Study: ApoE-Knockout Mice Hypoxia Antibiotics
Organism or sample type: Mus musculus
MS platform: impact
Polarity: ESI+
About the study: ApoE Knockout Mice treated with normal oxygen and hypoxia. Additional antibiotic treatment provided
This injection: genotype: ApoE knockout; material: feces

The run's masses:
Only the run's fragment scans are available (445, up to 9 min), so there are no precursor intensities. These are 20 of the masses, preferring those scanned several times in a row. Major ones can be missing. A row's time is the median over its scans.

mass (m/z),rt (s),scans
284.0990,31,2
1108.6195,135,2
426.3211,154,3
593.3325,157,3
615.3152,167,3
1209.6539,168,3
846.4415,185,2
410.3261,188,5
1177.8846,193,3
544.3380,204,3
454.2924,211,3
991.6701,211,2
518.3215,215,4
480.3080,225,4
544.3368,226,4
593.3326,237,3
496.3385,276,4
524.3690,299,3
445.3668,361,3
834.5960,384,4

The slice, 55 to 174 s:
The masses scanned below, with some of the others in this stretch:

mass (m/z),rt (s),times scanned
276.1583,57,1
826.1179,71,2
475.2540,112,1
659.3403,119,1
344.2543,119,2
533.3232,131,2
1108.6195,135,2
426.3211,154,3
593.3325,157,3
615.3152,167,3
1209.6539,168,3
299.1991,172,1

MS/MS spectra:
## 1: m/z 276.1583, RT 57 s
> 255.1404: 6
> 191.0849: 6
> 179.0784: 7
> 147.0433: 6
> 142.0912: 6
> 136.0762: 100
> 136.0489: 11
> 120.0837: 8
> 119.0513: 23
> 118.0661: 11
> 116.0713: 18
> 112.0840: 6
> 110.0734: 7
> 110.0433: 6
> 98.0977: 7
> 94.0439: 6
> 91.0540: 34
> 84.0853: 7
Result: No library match. Candidate ion formulas, none certain: C16H22NO3+ 0.50. Top candidate: [M+H]+ of C16H21NO3. If C16H22NO3+: peaks explained: 191.0849 C15H11+, 147.0433 C9H7O2+, 136.0762 C8H10NO+, 118.0661 C8H8N+, 116.0713 C5H10NO2+, 91.0540 C7H7+.

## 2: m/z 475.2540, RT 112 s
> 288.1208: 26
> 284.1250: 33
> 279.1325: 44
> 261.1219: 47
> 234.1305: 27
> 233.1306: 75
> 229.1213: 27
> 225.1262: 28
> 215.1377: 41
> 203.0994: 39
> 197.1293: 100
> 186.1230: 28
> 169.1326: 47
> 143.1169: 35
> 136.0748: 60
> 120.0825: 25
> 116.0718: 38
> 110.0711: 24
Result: C24H35N4O6+; most likely C24H34N4O6 as [M+H]+. No structure assigned. Confidence 0.88. Likely class: Polypeptides. A better scan would help confirm this.
Peak assignments: 110.0711: C5H8N3+; 136.0748: C6H8N4+•; 186.1230: C8H16N3O2+; 197.1293: C10H17N2O2+; 225.1262: C14H15N3+•; 284.1250: C12H18N3O5+; 288.1208: C11H18N3O6+
Possible structures for C24H34N4O6 [M+H]+ (probability): CC(C)C(N)C(=O)N1CCCC1C(=O)NC(Cc1ccc(O)cc1)C(=O)N1CCCC1C(=O)O (in silico) (18%); other (82%)

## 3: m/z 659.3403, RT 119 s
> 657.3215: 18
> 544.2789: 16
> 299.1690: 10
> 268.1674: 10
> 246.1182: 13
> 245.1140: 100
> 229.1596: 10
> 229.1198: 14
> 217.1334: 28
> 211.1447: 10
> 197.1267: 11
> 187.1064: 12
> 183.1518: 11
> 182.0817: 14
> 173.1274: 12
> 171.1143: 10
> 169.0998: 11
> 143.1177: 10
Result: Tentatively CC(NC(=O)C(N)C(C)C)C(=O)N1CCCC1C(=O)NC(Cc1ccccc1)C(=O)N1CCCC1C(=O)NC(CCC(=O)O)C(=O)O or a related isomer (C32H46N6O9, [M+H]+). Confidence 0.63. Likely class: Carboxylic acids and derivatives. A better scan would help confirm this.
Peak assignments: 143.1177: C7H15N2O+; 182.0817: C9H12NO3+; 197.1267: C8H15N5O+•; 211.1447: C11H19N2O2+; 217.1334: C13H17N2O+; 229.1596: C16H21O+; 544.2789: C27H38N5O7+

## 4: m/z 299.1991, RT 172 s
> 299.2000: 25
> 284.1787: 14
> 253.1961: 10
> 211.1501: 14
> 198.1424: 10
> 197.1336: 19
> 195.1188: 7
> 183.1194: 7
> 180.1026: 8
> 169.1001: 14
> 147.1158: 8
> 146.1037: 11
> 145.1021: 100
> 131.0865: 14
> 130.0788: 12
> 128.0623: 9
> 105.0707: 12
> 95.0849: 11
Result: Composition C20H27O2+; not identified further. A better scan would help confirm this. Confidence 0.94.
Peak assignments: 95.0849: C7H11+; 105.0707: C8H9+; 130.0788: C10H10+•; 131.0865: C10H11+; 145.1021: C11H13+; 197.1336: C15H17+; 253.1961: C19H25+ (loss of CH2O2); 284.1787: C19H24O2+•; 299.2000: C20H27O2+ (precursor)

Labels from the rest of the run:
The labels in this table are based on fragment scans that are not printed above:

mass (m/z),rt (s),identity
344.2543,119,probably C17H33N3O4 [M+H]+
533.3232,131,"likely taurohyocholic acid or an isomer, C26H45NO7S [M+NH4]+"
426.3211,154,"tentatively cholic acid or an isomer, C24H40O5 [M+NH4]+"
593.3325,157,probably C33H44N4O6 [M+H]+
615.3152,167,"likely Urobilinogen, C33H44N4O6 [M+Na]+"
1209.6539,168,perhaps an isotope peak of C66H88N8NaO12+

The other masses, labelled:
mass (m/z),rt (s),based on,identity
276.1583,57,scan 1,not assigned
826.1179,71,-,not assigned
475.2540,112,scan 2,probably C24H34N4O6 [M+H]+
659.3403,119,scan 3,"tentatively CC(NC(=O)C(N)C(C)C)C(=O)N1CCCC1C(=O)NC(Cc1ccccc1)C(=O)N1CCCC1C(=O)NC(CCC(=O)O)C(=O)O or an isomer, C32H46N6O9 [M+H]+"
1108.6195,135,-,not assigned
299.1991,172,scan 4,probably C20H27O2+